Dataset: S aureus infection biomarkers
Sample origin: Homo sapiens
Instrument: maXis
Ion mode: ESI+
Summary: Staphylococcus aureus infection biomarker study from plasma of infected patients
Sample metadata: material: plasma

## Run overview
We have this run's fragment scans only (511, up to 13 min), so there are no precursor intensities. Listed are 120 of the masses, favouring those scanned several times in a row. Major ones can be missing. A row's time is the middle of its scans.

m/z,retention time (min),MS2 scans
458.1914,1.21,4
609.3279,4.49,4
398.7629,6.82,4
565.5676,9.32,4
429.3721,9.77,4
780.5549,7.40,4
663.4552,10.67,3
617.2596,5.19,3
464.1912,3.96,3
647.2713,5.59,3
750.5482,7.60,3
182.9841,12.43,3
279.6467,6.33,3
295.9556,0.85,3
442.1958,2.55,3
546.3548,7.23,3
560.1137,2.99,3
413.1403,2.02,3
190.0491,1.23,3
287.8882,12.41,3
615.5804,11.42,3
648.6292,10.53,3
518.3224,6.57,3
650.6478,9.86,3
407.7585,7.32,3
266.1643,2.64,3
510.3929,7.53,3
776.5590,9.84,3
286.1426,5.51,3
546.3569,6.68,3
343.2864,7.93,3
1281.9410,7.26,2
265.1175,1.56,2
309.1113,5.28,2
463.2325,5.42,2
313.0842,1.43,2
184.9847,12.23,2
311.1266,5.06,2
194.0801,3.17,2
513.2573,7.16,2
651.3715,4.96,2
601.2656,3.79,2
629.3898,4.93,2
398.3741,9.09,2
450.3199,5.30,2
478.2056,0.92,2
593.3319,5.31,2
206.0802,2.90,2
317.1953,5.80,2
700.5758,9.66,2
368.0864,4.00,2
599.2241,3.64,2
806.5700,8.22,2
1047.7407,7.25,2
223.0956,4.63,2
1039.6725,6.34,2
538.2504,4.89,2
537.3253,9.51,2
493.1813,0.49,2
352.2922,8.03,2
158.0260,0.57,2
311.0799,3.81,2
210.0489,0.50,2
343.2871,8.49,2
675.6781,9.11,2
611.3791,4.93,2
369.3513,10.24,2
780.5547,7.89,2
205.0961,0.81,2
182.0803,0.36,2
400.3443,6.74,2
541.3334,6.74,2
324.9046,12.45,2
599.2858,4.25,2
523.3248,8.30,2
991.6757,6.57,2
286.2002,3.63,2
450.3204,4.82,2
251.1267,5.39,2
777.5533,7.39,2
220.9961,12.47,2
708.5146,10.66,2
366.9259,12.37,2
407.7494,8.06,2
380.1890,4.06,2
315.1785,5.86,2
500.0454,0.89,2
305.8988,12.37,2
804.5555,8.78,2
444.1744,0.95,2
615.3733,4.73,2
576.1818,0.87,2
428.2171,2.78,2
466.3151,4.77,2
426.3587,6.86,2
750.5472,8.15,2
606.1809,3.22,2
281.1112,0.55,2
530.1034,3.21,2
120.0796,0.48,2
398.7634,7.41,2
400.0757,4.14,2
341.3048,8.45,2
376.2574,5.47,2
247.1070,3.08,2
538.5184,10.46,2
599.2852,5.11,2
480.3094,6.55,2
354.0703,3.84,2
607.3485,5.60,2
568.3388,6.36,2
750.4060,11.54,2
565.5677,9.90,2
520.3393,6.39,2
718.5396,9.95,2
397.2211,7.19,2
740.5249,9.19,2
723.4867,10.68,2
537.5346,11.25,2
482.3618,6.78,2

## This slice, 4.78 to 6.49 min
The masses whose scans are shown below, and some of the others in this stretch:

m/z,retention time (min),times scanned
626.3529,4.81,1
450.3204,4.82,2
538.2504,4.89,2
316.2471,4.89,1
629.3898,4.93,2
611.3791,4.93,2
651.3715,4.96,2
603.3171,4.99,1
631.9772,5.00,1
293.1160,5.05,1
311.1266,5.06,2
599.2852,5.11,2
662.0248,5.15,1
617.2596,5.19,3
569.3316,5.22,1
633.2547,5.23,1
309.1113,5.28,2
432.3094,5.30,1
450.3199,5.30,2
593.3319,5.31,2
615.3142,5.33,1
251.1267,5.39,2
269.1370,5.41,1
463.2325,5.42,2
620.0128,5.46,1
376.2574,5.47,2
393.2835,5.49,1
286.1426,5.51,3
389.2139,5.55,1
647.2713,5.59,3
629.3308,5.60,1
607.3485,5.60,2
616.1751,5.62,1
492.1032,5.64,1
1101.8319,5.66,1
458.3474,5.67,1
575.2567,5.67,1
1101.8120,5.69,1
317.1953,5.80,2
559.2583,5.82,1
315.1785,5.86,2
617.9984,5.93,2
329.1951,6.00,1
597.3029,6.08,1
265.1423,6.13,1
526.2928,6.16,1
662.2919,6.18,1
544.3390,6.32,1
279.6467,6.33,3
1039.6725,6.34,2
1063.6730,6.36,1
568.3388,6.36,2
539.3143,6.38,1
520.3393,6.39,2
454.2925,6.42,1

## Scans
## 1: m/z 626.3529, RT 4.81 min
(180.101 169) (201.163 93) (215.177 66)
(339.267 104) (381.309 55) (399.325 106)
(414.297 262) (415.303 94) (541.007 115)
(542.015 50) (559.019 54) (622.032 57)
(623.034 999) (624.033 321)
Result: Ion C32H52NO11+, likely [M+H]+ of C32H51NO11; structure open. Much of the strong signal is not assigned to this ion.

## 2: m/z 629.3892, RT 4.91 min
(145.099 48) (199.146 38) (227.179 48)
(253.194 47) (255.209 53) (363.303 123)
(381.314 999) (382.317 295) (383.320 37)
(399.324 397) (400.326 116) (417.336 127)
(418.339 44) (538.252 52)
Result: Ion C33H57O11+, likely [M+H]+ of C33H56O11; structure open. Much of the strong signal is not assigned to this ion.

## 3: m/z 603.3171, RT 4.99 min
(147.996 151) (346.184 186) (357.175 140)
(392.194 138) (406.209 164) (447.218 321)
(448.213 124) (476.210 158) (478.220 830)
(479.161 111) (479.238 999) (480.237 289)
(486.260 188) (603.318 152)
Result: Ion formula C34H43N4O6+; adduct and structure open. Estimated probability 0.92. Likely class: Tetrapyrroles and derivatives. This scan alone may not settle the call.
Fragment ions:
  392.194 C23H26N3O3+
  406.209 C24H28N3O3+
  448.213 C27H30NO5+
  478.220 C28H32NO6+
  479.238 C29H35O6+
  480.237 C28H34NO6+
  603.318 C34H43N4O6+ precursor

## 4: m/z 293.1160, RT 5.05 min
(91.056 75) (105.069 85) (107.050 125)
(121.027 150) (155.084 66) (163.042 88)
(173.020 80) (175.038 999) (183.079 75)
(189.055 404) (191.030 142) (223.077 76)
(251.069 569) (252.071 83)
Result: Ion C19H17O3+, likely [M+H]+ of C19H16O3; structure open. Estimated probability 0.81. Likely class: Coumarins and derivatives.
Possible structures (probability):
  0.19 2-methyl-4-phenyl-3,4-dihydro-2H-pyrano[3,2-c]chromen-5-one, CC1CC(c2ccccc2)c2c(c3ccccc3oc2=O)O1 as [M+H]+
  0.10 S,R-Warfarin alcohol, CC(O)CC(c1ccccc1)c1c(O)c2ccccc2oc1=O as [M+H-H2O]+
  0.71 other
Fragment ions:
  105.069 C8H9+
  121.027 C7H5O2+
  155.084 C12H11+
  175.038 C10H7O3+
  183.079 C13H11O+
  189.055 C11H9O3+
  251.069 C16H11O3+ loss of C3H6

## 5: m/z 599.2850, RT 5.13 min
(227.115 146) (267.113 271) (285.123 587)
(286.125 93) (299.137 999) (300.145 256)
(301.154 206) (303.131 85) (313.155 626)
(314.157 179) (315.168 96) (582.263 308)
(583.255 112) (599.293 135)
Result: [M+H]+ of C34H38N4O6; a weak lead is C=CC1=C(C)C(=Cc2[nH]c(Cc3[nH]c(C=C4NC(=O)C(C)=C4C=C)c(C)c3CCC(=O)O)c(CCC(=O)OC)c2C)NC1=O or something close to it. Estimated probability 0.51. Likely class: Tetrapyrroles and derivatives.
Possible structures for C34H38N4O6 [M+H]+ (probability):
  0.10 C=CC1=C(C)C(=Cc2[nH]c(Cc3[nH]c(C=C4NC(=O)C(C)=C4C=C)c(C)c3CCC(=O)O)c(CCC(=O)OC)c2C)NC1=O
  0.04 C=CC1=C(C)C(=O)NC1=Cc1[nH]c(Cc2[nH]c(C=C3NC(=O)C(C)=C3C=C)c(C)c2CCC(=O)OC)c(CCC(=O)O)c1C
  0.86 other
Fragment ions:
  227.115 C14H15N2O+
  299.137 C17H19N2O3+
  301.154 C17H21N2O3+
  303.131 C16H19N2O4+
  315.168 C18H23N2O3+
  583.255 C33H35N4O6+ loss of CH4

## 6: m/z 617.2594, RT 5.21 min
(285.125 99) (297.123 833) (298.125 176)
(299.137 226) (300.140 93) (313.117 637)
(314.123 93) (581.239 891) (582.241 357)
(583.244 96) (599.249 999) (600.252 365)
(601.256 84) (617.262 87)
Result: Ion formula probably C33H37N4O8+. This scan alone may not settle the call. Estimated probability 0.75.
Fragment ions:
  285.125 C21H17O+
  299.137 C17H19N2O3+
  313.117 C17H17N2O4+
  581.239 C33H33N4O6+ loss of 2 H2O
  599.249 C33H35N4O7+ loss of H2O
  617.262 C33H37N4O8+ precursor

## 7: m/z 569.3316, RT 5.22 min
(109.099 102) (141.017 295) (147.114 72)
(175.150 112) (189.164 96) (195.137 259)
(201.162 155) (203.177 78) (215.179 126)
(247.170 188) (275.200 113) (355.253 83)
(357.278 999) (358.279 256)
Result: Ion C30H49O10+, likely [M+H]+ of C30H48O10; structure open. Estimated probability 0.73. Likely class: Steroids and steroid derivatives.
Possible structures for C30H48O10 [M+H]+ (probability):
  0.04 CC(CCC(=O)O)C1CCC2C3C(O)CC4CC(OC5OC(C(=O)O)C(O)C(O)C5O)CCC4(C)C3CCC12C
  0.03 chenodeoxycholoyl-24-O-(beta-glucuronate), CC(CCC(=O)OC1OC(C(=O)O)C(O)C(O)C1O)C1CCC2C3C(O)CC4CC(O)CCC4(C)C3CCC12C
  0.03 hyodeoxycholate 6-O-(beta-glucuronate), CC(CCC(=O)O)C1CCC2C3CC(OC4OC(C(=O)O)C(O)C(O)C4O)C4CC(O)CCC4(C)C3CCC12C
  0.90 other
Fragment ions:
  109.099 C8H13+
  141.017 C6H5O4+
  189.164 C14H21+
  195.137 C12H19O2+
  201.162 C15H21+
  203.177 C15H23+
  215.179 C16H23+
  247.170 C16H23O2+
  275.200 C18H27O2+
  357.278 C24H37O2+

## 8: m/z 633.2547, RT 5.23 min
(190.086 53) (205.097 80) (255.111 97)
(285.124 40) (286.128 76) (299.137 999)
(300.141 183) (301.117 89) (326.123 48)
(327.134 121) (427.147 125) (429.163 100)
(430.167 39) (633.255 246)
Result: Ion formula probably C33H37N4O9+. Estimated probability 0.66.
Fragment ions:
  190.086 C11H12NO2+
  205.097 C11H13N2O2+
  255.111 C15H15N2O2+
  286.128 C13H20NO6+
  299.137 C17H19N2O3+
  301.117 C16H17N2O4+
  326.123 C15H20NO7+
  633.255 C33H37N4O9+ precursor

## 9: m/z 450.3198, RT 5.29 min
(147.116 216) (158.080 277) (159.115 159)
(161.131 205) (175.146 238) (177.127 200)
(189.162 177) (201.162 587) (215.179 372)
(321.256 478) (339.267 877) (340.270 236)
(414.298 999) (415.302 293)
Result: [M+H]+ of C26H43NO5, probably Glycoursodeoxycholic acid, CC(CCC(=O)NCC(=O)O)C1CCC2C3C(O)CC4CC(O)CCC4(C)C3CCC12C. Estimated probability 0.84. Likely class: Steroids and steroid derivatives.
Possible structures for C26H43NO5 [M+H]+ (probability):
  0.84 Glycoursodeoxycholic acid, CC(CCC(=O)NCC(=O)O)C1CCC2C3C(O)CC4CC(O)CCC4(C)C3CCC12C
  0.03 glycodeoxycholic acid, CC(CCC(=O)NCC(=O)O)C1CCC2C3CCC4CC(O)CCC4(C)C3CC(O)C12C
  0.13 other
Fragment ions:
  147.116 C11H15+
  158.080 C7H12NO3+
  159.115 C12H15+
  161.131 C12H17+
  175.146 C13H19+
  177.127 C12H17O+
  189.162 C14H21+
  201.162 C15H21+
  215.179 C16H23+
  321.256 C24H33+
  339.267 C24H35O+
  414.298 C26H40NO3+ loss of 2 H2O

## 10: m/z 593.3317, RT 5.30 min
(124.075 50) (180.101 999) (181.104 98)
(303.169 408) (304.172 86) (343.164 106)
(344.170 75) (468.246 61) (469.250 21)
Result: Tentatively Urobilinogen, CCC1=C(C)C(Cc2[nH]c(Cc3[nH]c(CC4NC(=O)C(C)=C4CC)c(C)c3CCC(=O)O)c(CCC(=O)O)c2C)NC1=O (C33H44N4O6, [M+H]+). Estimated probability 0.69. Likely class: Tetrapyrroles and derivatives.
Possible structures for C33H44N4O6 [M+H]+ (probability):
  0.69 Urobilinogen, CCC1=C(C)C(Cc2[nH]c(Cc3[nH]c(CC4NC(=O)C(C)=C4CC)c(C)c3CCC(=O)O)c(CCC(=O)O)c2C)NC1=O
  0.06 CCC1=C(C)C(Cc2[nH]c(Cc3[nH]c(CC4NC(=O)C(CC)=C4C)c(C)c3CCC(=O)O)c(CCC(=O)O)c2C)NC1=O
  0.25 other
Fragment ions:
  124.075 C7H10NO+
  180.101 C10H14NO2+
  303.169 C17H23N2O3+
  343.164 C19H23N2O4+

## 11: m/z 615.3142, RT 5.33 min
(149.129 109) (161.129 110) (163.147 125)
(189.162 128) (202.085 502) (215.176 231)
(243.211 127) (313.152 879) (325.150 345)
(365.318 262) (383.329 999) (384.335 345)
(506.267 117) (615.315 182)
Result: Appears at about the same time as scan 10, and together they fit one molecule, C33H44N4O6, as [M+H]+ there and [M+Na]+ here. The ion is then C33H44N4NaO6+.
Fragment ions:
  163.147 C12H19+
  202.085 C12H12NO2+
  243.211 C18H27+
  506.267 C32H37NNaO3+
  615.315 C33H44N4NaO6+ precursor

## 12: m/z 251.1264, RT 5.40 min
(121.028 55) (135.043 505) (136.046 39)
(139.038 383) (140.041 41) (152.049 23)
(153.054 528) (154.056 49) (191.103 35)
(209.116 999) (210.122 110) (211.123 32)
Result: Ion C14H19O4+, likely [M+H]+ of C14H18O4; structure open. Estimated probability 0.79.
Fragment ions:
  121.028 C7H5O2+
  135.043 C8H7O2+
  139.038 C7H7O3+
  153.054 C8H9O3+ loss of C6H10O
  209.116 C12H17O3+ loss of C2H2O

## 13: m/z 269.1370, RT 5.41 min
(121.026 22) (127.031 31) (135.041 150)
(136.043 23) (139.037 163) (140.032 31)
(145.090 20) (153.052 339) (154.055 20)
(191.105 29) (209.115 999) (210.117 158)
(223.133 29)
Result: Ion formula probably C14H21O5+. Another ion of the same compound would help confirm this. Estimated probability 0.77.
Fragment ions:
  139.037 C7H7O3+
  209.115 C12H17O3+ loss of C2H4O2

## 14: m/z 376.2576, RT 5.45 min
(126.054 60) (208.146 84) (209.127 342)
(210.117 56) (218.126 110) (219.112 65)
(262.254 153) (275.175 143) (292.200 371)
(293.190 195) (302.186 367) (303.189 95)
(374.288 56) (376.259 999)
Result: Tentatively CC(C)(C)C(=O)Nc1cc(NC(=O)C(C)(C)C)cc(NC(=O)C(C)(C)C)c1 (C21H33N3O3, [M+H]+). Estimated probability 0.68. Likely class: Benzene and substituted derivatives.
Possible structures for C21H33N3O3 [M+H]+ (probability):
  0.68 CC(C)(C)C(=O)Nc1cc(NC(=O)C(C)(C)C)cc(NC(=O)C(C)(C)C)c1
  0.32 other
Fragment ions:
  126.054 C6H8NO2+
  209.127 C11H17N2O2+
  218.126 C12H16N3O+
  219.112 C12H15N2O2+
  262.254 C18H32N+
  275.175 C16H23N2O2+
  292.200 C16H26N3O2+ loss of C5H8O
  302.186 C17H24N3O2+ loss of C4H10O
  376.259 C21H34N3O3+ precursor

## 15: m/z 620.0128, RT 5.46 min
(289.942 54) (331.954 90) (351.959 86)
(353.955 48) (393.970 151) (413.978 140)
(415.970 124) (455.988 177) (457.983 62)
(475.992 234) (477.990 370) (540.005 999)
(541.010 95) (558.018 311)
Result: Likely inorganic or metal-containing ion. This scan alone may not settle the call. Estimated probability 0.78.

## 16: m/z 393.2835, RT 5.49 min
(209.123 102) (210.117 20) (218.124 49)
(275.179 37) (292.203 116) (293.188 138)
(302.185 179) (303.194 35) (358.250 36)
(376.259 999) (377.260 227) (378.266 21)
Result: Appears at about the same time as scan 14, and the two masses fit one molecule, C21H33N3O3, as [M+H]+ there and [M+NH4]+ here. Tentatively CC(C)(C)C(=O)Nc1cc(NC(=O)C(C)(C)C)cc(NC(=O)C(C)(C)C)c1 (C21H33N3O3, [M+NH4]+). Estimated probability 0.66. Likely class: Benzene and substituted derivatives.
Possible structures for C21H33N3O3 [M+NH4]+ (probability):
  0.66 CC(C)(C)C(=O)Nc1cc(NC(=O)C(C)(C)C)cc(NC(=O)C(C)(C)C)c1
  0.05 N-[3,5-bis(2-methylbutanoylamino)phenyl]-2-methylbutanamide, CCC(C)C(=O)Nc1cc(NC(=O)C(C)CC)cc(NC(=O)C(C)CC)c1
  0.29 other
Fragment ions:
  292.203 C16H26N3O2+
  376.259 C21H34N3O3+ loss of NH3

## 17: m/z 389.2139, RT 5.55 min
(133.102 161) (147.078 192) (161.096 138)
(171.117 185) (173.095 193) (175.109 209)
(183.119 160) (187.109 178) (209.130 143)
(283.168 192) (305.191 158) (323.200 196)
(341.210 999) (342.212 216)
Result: Ion formula probably C23H33O3S+. Estimated probability 0.70. Likely class: Steroids and steroid derivatives.
Possible structures for C23H32O3S [M+H]+ (probability):
  0.45 7-thiomethylspironolactone, CSC1CC2=CC(=O)CCC2(C)C2CCC3(C)C(CCC34CCC(=O)O4)C12
  0.06 CSC1CC(=O)C=C2CCC3C(CCC4(C)C3CCC43CCC(=O)O3)C21C
  0.49 other
Fragment ions:
  133.102 C10H13+
  161.096 C11H13O+
  171.117 C13H15+
  173.095 C12H13O+
  183.119 C11H19S+
  187.109 C13H15O+
  209.130 C16H17+
  283.168 C19H23O2+
  341.210 C22H29O3+ loss of CH4S

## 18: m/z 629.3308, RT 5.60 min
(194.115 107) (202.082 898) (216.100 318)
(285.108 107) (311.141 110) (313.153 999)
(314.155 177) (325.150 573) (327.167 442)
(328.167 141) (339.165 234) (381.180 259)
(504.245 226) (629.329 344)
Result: Ion C34H46N4NaO6+, likely [M+Na]+ of C34H46N4O6; structure open. Estimated probability 0.75. Likely class: Tetrapyrroles and derivatives.
Possible structures for C34H46N4O6 [M+Na]+ (probability):
  0.16 CCC1=C(C)C(C(C)c2[nH]c(Cc3[nH]c(CC4NC(=O)C(C)=C4CC)c(C)c3CCC(=O)O)c(CCC(=O)O)c2C)NC1=O
  0.84 other

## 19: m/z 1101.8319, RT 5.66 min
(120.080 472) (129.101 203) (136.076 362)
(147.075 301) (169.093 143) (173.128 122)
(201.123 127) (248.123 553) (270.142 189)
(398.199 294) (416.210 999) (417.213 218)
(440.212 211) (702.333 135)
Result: By mass alone: 147.075 C5H11N2O3+.

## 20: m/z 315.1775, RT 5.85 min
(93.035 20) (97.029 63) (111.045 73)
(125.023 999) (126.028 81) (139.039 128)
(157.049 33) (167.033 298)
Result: Ion formula probably C16H27O6+. Estimated probability 0.59.
Fragment ions:
  97.029 C5H5O2+
  125.023 C6H5O3+
  139.039 C7H7O3+
  167.033 C8H7O4+

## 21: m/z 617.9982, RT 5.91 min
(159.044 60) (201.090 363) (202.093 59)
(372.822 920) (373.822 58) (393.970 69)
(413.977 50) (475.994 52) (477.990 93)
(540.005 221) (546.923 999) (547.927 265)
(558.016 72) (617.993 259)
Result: Likely inorganic or metal-containing ion. Estimated probability 0.80.

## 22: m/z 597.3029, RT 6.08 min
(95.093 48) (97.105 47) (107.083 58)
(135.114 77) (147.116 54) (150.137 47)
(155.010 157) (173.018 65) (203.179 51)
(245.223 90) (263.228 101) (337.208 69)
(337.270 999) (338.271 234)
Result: A weak lead: LPI 18:2, C27H49O12P, [M+H]+. Estimated probability 0.59.
Fragment ions:
  107.083 C8H11+
  147.116 C11H15+
  155.010 C3H8O5P+
  173.018 C3H10O6P+
  203.179 C15H23+
  245.223 C18H29+
  337.270 C21H37O3+

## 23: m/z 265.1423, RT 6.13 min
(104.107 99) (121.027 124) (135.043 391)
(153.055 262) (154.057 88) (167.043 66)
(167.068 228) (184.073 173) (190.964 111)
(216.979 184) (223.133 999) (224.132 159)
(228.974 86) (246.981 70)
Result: Ion formula C15H21O4+; adduct and structure open. This scan alone may not settle the call. Estimated probability 0.97.
Fragment ions:
  121.027 C7H5O2+
  135.043 C8H7O2+
  153.055 C8H9O3+
  167.068 C9H11O3+ loss of C6H10O
  223.133 C13H19O3+ loss of C2H2O

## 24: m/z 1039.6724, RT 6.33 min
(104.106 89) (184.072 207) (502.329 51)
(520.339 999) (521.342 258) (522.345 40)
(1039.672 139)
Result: Ion formula probably C52H101N2O14P2+. Much of the strong signal is not assigned to this ion.

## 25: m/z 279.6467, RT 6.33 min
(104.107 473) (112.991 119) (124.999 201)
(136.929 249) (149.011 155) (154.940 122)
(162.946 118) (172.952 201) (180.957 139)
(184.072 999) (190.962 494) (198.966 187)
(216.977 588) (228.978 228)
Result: No annotation.

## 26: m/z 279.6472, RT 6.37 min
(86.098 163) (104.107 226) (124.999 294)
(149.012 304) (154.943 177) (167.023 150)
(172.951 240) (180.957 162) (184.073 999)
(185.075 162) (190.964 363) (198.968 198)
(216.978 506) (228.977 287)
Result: Not annotated.

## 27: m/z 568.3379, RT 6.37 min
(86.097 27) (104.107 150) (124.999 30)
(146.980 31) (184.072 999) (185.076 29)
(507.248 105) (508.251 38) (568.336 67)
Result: Likely the lipid LPC 22:6 (C30H50NO7P, [M+H]+). Estimated probability 0.85.
Fragment ions:
  104.107 C5H14NO+
  184.072 C5H15NO4P+
  568.336 C30H51NO7P+ precursor

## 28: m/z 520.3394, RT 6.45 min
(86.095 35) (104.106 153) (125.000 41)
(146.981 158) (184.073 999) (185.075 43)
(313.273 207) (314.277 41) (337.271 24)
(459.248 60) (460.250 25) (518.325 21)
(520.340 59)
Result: A weak lead: LPC 18:2, C26H50NO7P, [M+H]+. Estimated probability 0.54.
Fragment ions:
  104.106 C5H14NO+
  125.000 C2H6O4P+
  184.073 C5H15NO4P+
  313.273 C19H37O3+
  520.340 C26H51NO7P+ precursor

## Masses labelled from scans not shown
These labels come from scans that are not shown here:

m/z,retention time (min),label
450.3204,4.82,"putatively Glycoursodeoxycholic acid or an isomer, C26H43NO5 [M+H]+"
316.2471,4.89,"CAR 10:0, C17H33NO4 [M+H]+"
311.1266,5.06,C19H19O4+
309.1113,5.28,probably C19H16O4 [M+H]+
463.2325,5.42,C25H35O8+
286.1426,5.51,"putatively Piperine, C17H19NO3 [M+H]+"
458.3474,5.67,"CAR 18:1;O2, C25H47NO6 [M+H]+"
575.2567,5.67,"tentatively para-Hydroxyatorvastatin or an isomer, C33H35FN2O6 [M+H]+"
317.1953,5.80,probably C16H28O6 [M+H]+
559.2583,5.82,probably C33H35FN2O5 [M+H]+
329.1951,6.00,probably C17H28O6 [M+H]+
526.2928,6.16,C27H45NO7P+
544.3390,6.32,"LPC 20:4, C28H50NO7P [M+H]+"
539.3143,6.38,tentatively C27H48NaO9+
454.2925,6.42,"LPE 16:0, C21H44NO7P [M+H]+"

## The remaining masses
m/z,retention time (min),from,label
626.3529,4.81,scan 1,probably C32H51NO11 [M+H]+ (the spectrum may be mixed)
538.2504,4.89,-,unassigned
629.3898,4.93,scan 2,probably C33H56O11 [M+H]+ (the spectrum may be mixed)
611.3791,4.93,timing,probably [M+H-H2O]+ of the molecule that gives 629.3898 (C33H56O11)
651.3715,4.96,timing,probably [M+Na]+ of the molecule that gives 629.3898 (C33H56O11)
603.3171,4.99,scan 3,probably C34H43N4O6+
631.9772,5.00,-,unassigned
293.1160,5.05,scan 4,probably C19H16O3 [M+H]+
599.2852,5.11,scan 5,"tentatively C=CC1=C(C)C(=Cc2[nH]c(Cc3[nH]c(C=C4NC(=O)C(C)=C4C=C)c(C)c3CCC(=O)O)c(CCC(=O)OC)c2C)NC1=O or an isomer, C34H38N4O6 [M+H]+"
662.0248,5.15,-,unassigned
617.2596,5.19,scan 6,tentatively C33H37N4O8+
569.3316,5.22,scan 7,probably C30H48O10 [M+H]+
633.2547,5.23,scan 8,tentatively C33H37N4O9+
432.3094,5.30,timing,probably [M+H-H2O]+ of the molecule that gives 450.3199 (likely Glycoursodeoxycholic acid)
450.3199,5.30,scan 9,"likely Glycoursodeoxycholic acid, C26H43NO5 [M+H]+"
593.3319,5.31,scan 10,"tentatively Urobilinogen, C33H44N4O6 [M+H]+"
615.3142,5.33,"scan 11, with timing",probably [M+Na]+ of the molecule that gives 593.3319 (tentatively Urobilinogen)
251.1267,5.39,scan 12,probably C14H18O4 [M+H]+
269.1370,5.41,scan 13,tentatively C14H21O5+
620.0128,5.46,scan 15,probably an inorganic or metal-containing ion
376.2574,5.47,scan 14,"tentatively CC(C)(C)C(=O)Nc1cc(NC(=O)C(C)(C)C)cc(NC(=O)C(C)(C)C)c1, C21H33N3O3 [M+H]+, usually a lab contaminant"
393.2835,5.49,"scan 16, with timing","probably [M+NH4]+ of the molecule that gives 376.2574 (C21H33N3O3), usually a lab contaminant"
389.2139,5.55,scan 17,tentatively C23H33O3S+
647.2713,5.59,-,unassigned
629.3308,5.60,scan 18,probably C34H46N4O6 [M+Na]+
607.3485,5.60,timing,probably [M+H]+ of the molecule that gives 629.3308 (C34H46N4O6)
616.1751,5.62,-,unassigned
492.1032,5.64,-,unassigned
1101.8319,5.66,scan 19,unassigned
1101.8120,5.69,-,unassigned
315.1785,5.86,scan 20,tentatively C16H27O6+
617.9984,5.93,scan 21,probably an inorganic or metal-containing ion
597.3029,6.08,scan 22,"tentatively LPI 18:2, C27H49O12P [M+H]+"
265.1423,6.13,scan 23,probably C15H21O4+
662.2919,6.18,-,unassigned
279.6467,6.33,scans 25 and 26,unassigned
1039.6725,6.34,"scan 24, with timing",probably [2M+H]+ of the molecule that gives 520.3393 (tentatively LPC 18:2)
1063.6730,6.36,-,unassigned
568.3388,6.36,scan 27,"likely LPC 22:6, C30H50NO7P [M+H]+"
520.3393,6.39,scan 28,"tentatively LPC 18:2, C26H50NO7P [M+H]+"

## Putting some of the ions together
- At 4.93 min, 3 masses probably come from one molecule, C33H56O11: 629.3898 [M+H]+, 651.3715 [M+Na]+ and 611.3791 [M+H-H2O]+.
- At 5.30 min, 2 masses probably come from one molecule, likely Glycoursodeoxycholic acid (C26H43NO5): 450.3199 [M+H]+ and 432.3094 [M+H-H2O]+.
- At 5.31 min, 2 masses probably come from one molecule, tentatively Urobilinogen (C33H44N4O6): 593.3319 [M+H]+ and 615.3142 [M+Na]+.
- At 5.47 min, 2 masses probably come from one molecule, tentatively CC(C)(C)C(=O)Nc1cc(NC(=O)C(C)(C)C)cc(NC(=O)C(C)(C)C)c1 (C21H33N3O3), usually a lab contaminant: 376.2574 [M+H]+ and 393.2835 [M+NH4]+.
- At 5.60 min, 2 masses probably come from one molecule, C34H46N4O6: 629.3308 [M+Na]+ and 607.3485 [M+H]+.
- At 6.39 min, 2 masses probably come from one molecule, tentatively LPC 18:2 (C26H50NO7P): 520.3393 [M+H]+ and 1039.6725 [2M+H]+.